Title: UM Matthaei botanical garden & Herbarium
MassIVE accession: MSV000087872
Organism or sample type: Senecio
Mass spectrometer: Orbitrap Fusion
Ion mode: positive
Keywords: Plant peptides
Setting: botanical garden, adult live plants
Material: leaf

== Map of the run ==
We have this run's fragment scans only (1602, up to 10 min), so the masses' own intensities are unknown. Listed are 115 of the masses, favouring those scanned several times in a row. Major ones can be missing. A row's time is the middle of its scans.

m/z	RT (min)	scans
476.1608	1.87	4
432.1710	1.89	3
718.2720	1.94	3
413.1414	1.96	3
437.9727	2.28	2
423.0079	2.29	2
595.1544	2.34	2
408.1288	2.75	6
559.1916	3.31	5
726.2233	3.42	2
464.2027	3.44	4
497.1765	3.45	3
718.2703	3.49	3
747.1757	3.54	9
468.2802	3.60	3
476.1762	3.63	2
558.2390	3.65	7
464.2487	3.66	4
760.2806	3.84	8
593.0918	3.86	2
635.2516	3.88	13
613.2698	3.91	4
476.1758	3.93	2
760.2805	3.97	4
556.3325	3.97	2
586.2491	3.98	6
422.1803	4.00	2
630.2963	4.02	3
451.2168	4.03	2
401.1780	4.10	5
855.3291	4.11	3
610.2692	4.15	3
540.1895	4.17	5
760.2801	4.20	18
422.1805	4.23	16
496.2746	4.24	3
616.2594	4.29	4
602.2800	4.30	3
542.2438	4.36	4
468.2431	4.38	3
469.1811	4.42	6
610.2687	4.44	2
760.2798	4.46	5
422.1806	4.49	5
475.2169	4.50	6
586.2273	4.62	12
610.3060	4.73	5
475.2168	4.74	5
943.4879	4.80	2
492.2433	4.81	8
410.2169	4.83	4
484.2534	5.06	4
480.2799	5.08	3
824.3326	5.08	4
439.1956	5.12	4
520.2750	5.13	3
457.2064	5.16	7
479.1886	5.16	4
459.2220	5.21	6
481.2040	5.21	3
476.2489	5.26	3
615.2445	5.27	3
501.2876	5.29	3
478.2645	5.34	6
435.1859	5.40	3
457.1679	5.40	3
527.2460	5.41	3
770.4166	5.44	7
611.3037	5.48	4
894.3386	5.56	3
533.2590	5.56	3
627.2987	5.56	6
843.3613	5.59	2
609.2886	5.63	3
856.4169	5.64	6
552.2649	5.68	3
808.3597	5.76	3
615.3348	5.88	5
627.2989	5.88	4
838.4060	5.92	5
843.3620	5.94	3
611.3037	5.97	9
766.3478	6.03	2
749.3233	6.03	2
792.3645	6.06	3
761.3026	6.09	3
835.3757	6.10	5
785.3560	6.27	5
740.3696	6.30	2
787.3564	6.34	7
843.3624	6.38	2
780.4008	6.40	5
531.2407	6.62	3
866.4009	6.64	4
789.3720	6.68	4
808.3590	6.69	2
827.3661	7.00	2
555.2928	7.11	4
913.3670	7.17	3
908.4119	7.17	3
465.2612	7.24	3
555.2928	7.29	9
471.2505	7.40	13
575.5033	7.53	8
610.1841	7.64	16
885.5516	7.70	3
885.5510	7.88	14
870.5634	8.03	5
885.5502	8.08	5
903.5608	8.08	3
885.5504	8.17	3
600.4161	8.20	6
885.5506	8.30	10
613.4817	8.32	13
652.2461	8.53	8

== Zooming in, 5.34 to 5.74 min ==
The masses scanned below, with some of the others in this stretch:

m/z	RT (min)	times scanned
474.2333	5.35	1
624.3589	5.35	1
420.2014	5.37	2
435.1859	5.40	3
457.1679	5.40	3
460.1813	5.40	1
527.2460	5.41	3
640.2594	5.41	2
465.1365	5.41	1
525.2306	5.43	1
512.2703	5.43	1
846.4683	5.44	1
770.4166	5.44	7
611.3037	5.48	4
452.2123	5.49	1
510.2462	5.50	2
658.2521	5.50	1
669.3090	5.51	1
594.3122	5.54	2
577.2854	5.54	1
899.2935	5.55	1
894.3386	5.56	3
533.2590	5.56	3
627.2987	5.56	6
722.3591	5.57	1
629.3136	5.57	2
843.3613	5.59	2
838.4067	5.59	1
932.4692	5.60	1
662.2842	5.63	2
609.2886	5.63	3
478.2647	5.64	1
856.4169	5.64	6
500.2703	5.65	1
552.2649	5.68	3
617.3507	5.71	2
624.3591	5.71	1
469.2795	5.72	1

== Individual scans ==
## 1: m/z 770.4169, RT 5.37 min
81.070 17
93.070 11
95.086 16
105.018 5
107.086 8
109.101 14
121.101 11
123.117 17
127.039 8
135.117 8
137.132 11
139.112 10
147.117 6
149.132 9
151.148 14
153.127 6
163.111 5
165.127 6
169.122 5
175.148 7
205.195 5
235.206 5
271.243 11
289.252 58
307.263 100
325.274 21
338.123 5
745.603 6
By mass alone: 151.148 C11H19+, 149.132 C11H17+, 147.117 C11H15+, 137.132 C10H17+, 135.117 C10H15+, 123.117 C9H15+, 121.101 C9H13+, 109.101 C8H13+, 107.086 C8H11+, 105.018 C3H5O4+, 95.086 C7H11+, 93.070 C7H9+, 81.070 C6H9+.

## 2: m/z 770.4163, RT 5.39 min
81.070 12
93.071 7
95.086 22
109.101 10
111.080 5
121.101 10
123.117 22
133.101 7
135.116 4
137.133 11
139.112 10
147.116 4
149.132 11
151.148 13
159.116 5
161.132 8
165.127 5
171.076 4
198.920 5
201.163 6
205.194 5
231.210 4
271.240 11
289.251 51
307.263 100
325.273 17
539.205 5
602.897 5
By mass alone: 161.132 C12H17+, 151.148 C11H19+, 149.132 C11H17+, 139.112 C9H15O+, 137.133 C10H17+, 133.101 C10H13+, 123.117 C9H15+, 121.101 C9H13+, 109.101 C8H13+, 95.086 C7H11+, 93.071 C7H9+, 81.070 C6H9+.

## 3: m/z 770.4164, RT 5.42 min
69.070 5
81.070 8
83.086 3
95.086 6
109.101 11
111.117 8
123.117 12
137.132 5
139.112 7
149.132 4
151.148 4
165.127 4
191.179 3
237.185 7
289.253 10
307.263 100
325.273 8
By mass alone: 123.117 C9H15+, 111.117 C8H15+, 109.101 C8H13+, 95.086 C7H11+, 81.070 C6H9+, 69.070 C5H9+.

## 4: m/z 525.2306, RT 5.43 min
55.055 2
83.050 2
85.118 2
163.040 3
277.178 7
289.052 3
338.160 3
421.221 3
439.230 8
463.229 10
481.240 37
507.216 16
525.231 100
C24H38NaO11+; most likely C24H38O11 as [M+Na]+. No structure assigned.
Fragment ions: m/z 55.055 C4H7+; m/z 83.050 C5H7O+; m/z 163.040 C9H7O3+; m/z 277.178 C15H26NaO3+; m/z 289.052 C9H14NaO9+; m/z 439.230 C21H36NaO8+ loss of C3H2O3; m/z 463.229 C23H36NaO8+ loss of CH2O3; m/z 481.240 C23H38NaO9+ loss of CO2; m/z 525.231 C24H38NaO11+ precursor

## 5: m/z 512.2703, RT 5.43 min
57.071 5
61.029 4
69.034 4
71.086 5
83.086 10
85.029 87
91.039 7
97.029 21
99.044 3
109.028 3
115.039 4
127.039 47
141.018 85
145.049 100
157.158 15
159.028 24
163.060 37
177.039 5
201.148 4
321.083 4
C22H42NO12+; most likely C22H38O12 as [M+NH4]+. No structure assigned.
Fragment ions: m/z 57.071 C4H9+; m/z 71.086 C5H11+; m/z 83.086 C6H11+; m/z 85.029 C4H5O2+; m/z 91.039 C3H7O3+; m/z 97.029 C5H5O2+; m/z 115.039 C5H7O3+; m/z 127.039 C6H7O3+; m/z 141.018 C6H5O4+; m/z 145.049 C6H9O4+; m/z 157.158 C10H21O+; m/z 159.028 C6H7O5+; m/z 163.060 C6H11O5+; m/z 177.039 C6H9O6+

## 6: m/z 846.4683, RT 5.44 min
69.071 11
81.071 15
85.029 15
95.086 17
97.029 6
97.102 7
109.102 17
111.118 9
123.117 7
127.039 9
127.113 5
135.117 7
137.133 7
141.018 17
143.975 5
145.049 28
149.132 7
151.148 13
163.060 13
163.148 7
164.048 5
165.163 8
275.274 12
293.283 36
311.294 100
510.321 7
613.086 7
By mass alone: 165.163 C12H21+, 163.148 C12H19+, 151.148 C11H19+, 149.132 C11H17+, 137.133 C10H17+, 135.117 C10H15+, 127.039 C6H7O3+, 123.117 C9H15+, 111.118 C8H15+, 109.102 C8H13+, 97.102 C7H13+, 97.029 C5H5O2+, 95.086 C7H11+, 85.029 C4H5O2+, 81.071 C6H9+.

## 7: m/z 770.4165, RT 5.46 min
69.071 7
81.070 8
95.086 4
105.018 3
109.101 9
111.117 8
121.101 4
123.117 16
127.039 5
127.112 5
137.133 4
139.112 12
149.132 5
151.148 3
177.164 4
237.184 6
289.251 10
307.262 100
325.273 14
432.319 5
By mass alone: 149.132 C11H17+, 139.112 C9H15O+, 127.112 C8H15O+, 123.117 C9H15+, 111.117 C8H15+, 109.101 C8H13+, 81.070 C6H9+, 69.071 C5H9+.

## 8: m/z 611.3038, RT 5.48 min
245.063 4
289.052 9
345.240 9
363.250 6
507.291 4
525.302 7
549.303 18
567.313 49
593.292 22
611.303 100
C29H48NaO12+; most likely C29H48O12 as [M+Na]+. No structure assigned.
Fragment ions: m/z 245.063 C8H14NaO7+; m/z 289.052 C9H14NaO9+; m/z 345.240 C20H34NaO3+; m/z 363.250 C20H36NaO4+; m/z 507.291 C26H44NaO8+ loss of C3H4O4; m/z 525.302 C26H46NaO9+ loss of C3H2O3; m/z 549.303 C28H46NaO9+ loss of CH2O3; m/z 567.313 C28H48NaO10+ loss of CO2; m/z 593.292 C29H46NaO11+ loss of H2O; m/z 611.303 C29H48NaO12+ precursor

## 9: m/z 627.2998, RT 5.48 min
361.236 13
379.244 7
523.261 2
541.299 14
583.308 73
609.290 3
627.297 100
C29H48NaO13+; most likely C29H48O13 as [M+Na]+. No structure assigned.
Fragment ions: m/z 379.244 C20H36NaO5+; m/z 541.299 C26H46NaO10+ loss of C3H2O3; m/z 583.308 C28H48NaO11+ loss of CO2; m/z 627.297 C29H48NaO13+ precursor

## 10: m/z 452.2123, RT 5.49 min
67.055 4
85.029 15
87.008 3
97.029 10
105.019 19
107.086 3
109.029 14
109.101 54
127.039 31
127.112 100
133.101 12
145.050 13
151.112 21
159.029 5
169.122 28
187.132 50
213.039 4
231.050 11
C19H34NO11+; most likely C19H30O11 as [M+NH4]+. No structure assigned.
Fragment ions: m/z 67.055 C5H7+; m/z 85.029 C4H5O2+; m/z 97.029 C5H5O2+; m/z 105.019 C3H5O4+; m/z 109.029 C6H5O2+; m/z 109.101 C8H13+; m/z 127.039 C6H7O3+; m/z 127.112 C8H15O+; m/z 133.101 C10H13+; m/z 145.050 C6H9O4+; m/z 151.112 C10H15O+; m/z 159.029 C6H7O5+; m/z 169.122 C10H17O2+; m/z 187.132 C10H19O3+; m/z 213.039 C9H9O6+; m/z 231.050 C9H11O7+

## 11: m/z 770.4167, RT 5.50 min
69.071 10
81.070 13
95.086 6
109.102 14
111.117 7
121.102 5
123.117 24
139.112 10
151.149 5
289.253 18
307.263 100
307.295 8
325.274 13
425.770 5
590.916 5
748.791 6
By mass alone: 139.112 C9H15O+, 123.117 C9H15+, 121.102 C9H13+, 111.117 C8H15+, 109.102 C8H13+, 95.086 C7H11+, 81.070 C6H9+, 69.071 C5H9+.

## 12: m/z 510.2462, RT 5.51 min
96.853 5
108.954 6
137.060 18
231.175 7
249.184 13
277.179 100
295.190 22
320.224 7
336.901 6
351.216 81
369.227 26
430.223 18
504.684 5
Ranked ion formulas (unconfirmed): C27H37NNaO7+, score 0.43. Precursor loses C2H8NO4P to 369.227.

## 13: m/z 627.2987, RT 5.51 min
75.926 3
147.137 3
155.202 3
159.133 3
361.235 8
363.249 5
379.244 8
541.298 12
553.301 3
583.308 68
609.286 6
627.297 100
C29H48NaO13+; most likely C29H48O13 as [M+Na]+. No structure assigned.
Fragment ions: m/z 361.235 C20H34NaO4+; m/z 379.244 C20H36NaO5+; m/z 541.298 C26H46NaO10+ loss of C3H2O3; m/z 583.308 C28H48NaO11+ loss of CO2; m/z 609.286 C29H46NaO12+ loss of H2O; m/z 627.297 C29H48NaO13+ precursor

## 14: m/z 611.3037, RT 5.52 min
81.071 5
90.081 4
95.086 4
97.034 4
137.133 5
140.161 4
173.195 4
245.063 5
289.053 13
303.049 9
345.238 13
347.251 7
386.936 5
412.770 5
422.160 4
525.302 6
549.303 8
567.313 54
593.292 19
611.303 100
C29H48NaO12+; most likely C29H48O12 as [M+Na]+. No structure assigned.
Fragment ions: m/z 81.071 C6H9+; m/z 95.086 C7H11+; m/z 137.133 C10H17+; m/z 245.063 C8H14NaO7+; m/z 289.053 C9H14NaO9+; m/z 525.302 C26H46NaO9+ loss of C3H2O3; m/z 549.303 C28H46NaO9+ loss of CH2O3; m/z 567.313 C28H48NaO10+ loss of CO2; m/z 593.292 C29H46NaO11+ loss of H2O; m/z 611.303 C29H48NaO12+ precursor

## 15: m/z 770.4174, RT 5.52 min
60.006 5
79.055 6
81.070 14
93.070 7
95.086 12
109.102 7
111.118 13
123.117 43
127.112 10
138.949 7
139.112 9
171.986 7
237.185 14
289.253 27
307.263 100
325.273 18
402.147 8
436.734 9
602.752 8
By mass alone: 127.112 C8H15O+, 123.117 C9H15+, 111.118 C8H15+, 109.102 C8H13+, 95.086 C7H11+, 93.070 C7H9+, 81.070 C6H9+.

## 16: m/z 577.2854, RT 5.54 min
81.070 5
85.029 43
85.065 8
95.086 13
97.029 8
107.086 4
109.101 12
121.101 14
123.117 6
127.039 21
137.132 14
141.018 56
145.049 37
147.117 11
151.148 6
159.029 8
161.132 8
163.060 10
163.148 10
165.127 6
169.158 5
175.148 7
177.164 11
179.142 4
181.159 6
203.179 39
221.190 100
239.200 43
The ion is C27H45O13+.
Fragment ions: m/z 81.070 C6H9+; m/z 85.029 C4H5O2+; m/z 85.065 C5H9O+; m/z 95.086 C7H11+; m/z 97.029 C5H5O2+; m/z 107.086 C8H11+; m/z 109.101 C8H13+; m/z 121.101 C9H13+; m/z 123.117 C9H15+; m/z 127.039 C6H7O3+; m/z 137.132 C10H17+; m/z 141.018 C6H5O4+; m/z 145.049 C6H9O4+; m/z 147.117 C11H15+; m/z 151.148 C11H19+; m/z 159.029 C6H7O5+; m/z 161.132 C12H17+; m/z 163.060 C6H11O5+; m/z 163.148 C12H19+; m/z 165.127 C11H17O+; m/z 169.158 C11H21O+; m/z 175.148 C13H19+; m/z 177.164 C13H21+; m/z 181.159 C12H21O+; m/z 203.179 C15H23+; m/z 221.190 C15H25O+; m/z 239.200 C15H27O2+

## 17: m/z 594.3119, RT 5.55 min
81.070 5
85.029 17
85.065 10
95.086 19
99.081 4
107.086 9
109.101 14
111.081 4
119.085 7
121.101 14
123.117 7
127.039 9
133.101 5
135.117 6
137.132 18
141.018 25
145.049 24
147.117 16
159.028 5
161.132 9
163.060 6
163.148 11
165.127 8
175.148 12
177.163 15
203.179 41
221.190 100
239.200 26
C27H48NO13+; most likely C27H44O13 as [M+NH4]+. No structure assigned.
Fragment ions: m/z 81.070 C6H9+; m/z 85.029 C4H5O2+; m/z 85.065 C5H9O+; m/z 95.086 C7H11+; m/z 107.086 C8H11+; m/z 109.101 C8H13+; m/z 111.081 C7H11O+; m/z 119.085 C9H11+; m/z 121.101 C9H13+; m/z 123.117 C9H15+; m/z 127.039 C6H7O3+; m/z 133.101 C10H13+; m/z 135.117 C10H15+; m/z 137.132 C10H17+; m/z 141.018 C6H5O4+; m/z 145.049 C6H9O4+; m/z 147.117 C11H15+; m/z 159.028 C6H7O5+; m/z 161.132 C12H17+; m/z 163.060 C6H11O5+; m/z 163.148 C12H19+; m/z 165.127 C11H17O+; m/z 175.148 C13H19+; m/z 177.163 C13H21+; m/z 203.179 C15H23+; m/z 221.190 C15H25O+; m/z 239.200 C15H27O2+

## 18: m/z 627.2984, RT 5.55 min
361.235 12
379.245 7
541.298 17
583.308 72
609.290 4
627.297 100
C29H48NaO13+; most likely C29H48O13 as [M+Na]+. No structure assigned.
Fragment ions: m/z 361.235 C20H34NaO4+; m/z 379.245 C20H36NaO5+; m/z 541.298 C26H46NaO10+ loss of C3H2O3; m/z 583.308 C28H48NaO11+ loss of CO2; m/z 609.290 C29H46NaO12+ loss of H2O; m/z 627.297 C29H48NaO13+ precursor

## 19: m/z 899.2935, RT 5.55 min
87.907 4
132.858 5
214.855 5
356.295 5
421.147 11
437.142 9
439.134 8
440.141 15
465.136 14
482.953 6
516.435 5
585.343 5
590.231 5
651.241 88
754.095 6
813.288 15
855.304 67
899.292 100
Ion formula probably C42H52NaO20+.
Fragment ions: m/z 421.147 C19H26NaO9+; m/z 437.142 C19H26NaO10+; m/z 439.134 C31H19O3+; m/z 465.136 C20H26NaO11+; m/z 651.241 C33H40NaO12+; m/z 855.304 C41H52NaO18+ loss of CO2; m/z 899.292 C42H52NaO20+ precursor

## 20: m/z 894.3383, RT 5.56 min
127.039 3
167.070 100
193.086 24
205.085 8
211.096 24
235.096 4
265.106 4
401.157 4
C42H56NO20+; most likely C42H52O20 as [M+NH4]+. No structure assigned.
Fragment ions: m/z 167.070 C9H11O3+; m/z 193.086 C11H13O3+; m/z 205.085 C12H13O3+; m/z 211.096 C11H15O4+; m/z 235.096 C13H15O4+

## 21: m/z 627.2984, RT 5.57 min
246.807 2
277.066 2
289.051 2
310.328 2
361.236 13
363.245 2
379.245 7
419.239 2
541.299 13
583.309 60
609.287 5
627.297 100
C29H48NaO13+; most likely C29H48O13 as [M+Na]+. No structure assigned.
Fragment ions: m/z 361.236 C20H34NaO4+; m/z 379.245 C20H36NaO5+; m/z 541.299 C26H46NaO10+ loss of C3H2O3; m/z 583.309 C28H48NaO11+ loss of CO2; m/z 609.287 C29H46NaO12+ loss of H2O; m/z 627.297 C29H48NaO13+ precursor

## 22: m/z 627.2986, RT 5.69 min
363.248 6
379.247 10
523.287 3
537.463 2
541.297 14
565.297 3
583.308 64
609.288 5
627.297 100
C29H48NaO13+; most likely C29H48O13 as [M+Na]+. No structure assigned.
Fragment ions: m/z 523.287 C26H44NaO9+ loss of C3H4O4; m/z 541.297 C26H46NaO10+ loss of C3H2O3; m/z 565.297 C28H46NaO10+ loss of CH2O3; m/z 583.308 C28H48NaO11+ loss of CO2; m/z 609.288 C29H46NaO12+ loss of H2O; m/z 627.297 C29H48NaO13+ precursor

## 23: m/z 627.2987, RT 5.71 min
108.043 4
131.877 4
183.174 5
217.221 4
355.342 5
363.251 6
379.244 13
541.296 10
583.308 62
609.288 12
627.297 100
C29H48NaO13+; most likely C29H48O13 as [M+Na]+. No structure assigned.
Fragment ions: m/z 183.174 C12H23O+; m/z 363.251 C20H36NaO4+; m/z 379.244 C20H36NaO5+; m/z 541.296 C26H46NaO10+ loss of C3H2O3; m/z 583.308 C28H48NaO11+ loss of CO2; m/z 609.288 C29H46NaO12+ loss of H2O; m/z 627.297 C29H48NaO13+ precursor

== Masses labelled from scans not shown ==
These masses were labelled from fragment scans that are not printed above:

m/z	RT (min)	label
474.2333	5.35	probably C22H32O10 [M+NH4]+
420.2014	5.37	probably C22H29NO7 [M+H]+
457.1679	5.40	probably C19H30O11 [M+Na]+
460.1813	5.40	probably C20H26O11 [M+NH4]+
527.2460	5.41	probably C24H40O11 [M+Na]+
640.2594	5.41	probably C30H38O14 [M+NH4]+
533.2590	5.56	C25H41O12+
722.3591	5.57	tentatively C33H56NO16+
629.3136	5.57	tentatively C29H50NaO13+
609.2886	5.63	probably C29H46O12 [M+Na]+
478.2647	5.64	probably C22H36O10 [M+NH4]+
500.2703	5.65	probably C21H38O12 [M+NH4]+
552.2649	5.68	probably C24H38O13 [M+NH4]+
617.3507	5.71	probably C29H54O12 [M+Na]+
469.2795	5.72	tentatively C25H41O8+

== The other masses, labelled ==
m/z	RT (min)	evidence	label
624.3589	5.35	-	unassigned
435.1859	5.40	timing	probably [M+H]+ of the molecule that gives 457.1679 (C19H30O11)
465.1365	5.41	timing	probably [M+Na]+ of the molecule that gives 460.1813 (C20H26O11)
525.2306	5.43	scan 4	probably C24H38O11 [M+Na]+
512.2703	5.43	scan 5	probably C22H38O12 [M+NH4]+
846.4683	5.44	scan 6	unassigned
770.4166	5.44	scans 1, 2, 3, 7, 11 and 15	unassigned
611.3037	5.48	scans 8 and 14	probably C29H48O12 [M+Na]+
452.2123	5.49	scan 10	probably C19H30O11 [M+NH4]+
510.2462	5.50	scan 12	unassigned
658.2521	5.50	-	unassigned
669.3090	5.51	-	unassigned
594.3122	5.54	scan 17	probably C27H44O13 [M+NH4]+
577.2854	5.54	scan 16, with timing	probably [M+H]+ of the molecule that gives 594.3122 (C27H44O13)
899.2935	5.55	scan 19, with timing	probably [M+Na]+ of the molecule that gives 894.3386 (C42H52O20)
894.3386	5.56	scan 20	probably C42H52O20 [M+NH4]+
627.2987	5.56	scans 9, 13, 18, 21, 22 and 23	probably C29H48O13 [M+Na]+
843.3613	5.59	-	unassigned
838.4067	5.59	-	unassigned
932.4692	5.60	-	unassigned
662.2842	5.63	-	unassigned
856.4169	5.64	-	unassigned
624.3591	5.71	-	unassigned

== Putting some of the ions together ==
- At 5.40 min, 2 masses probably come from one molecule, C19H30O11: 457.1679 [M+Na]+ and 435.1859 [M+H]+.
- At 5.40 min, 2 masses probably come from one molecule, C20H26O11: 460.1813 [M+NH4]+ and 465.1365 [M+Na]+.
- At 5.54 min, 2 masses probably come from one molecule, C27H44O13: 594.3122 [M+NH4]+ and 577.2854 [M+H]+.
- At 5.56 min, 2 masses probably come from one molecule, C42H52O20: 894.3386 [M+NH4]+ and 899.2935 [M+Na]+.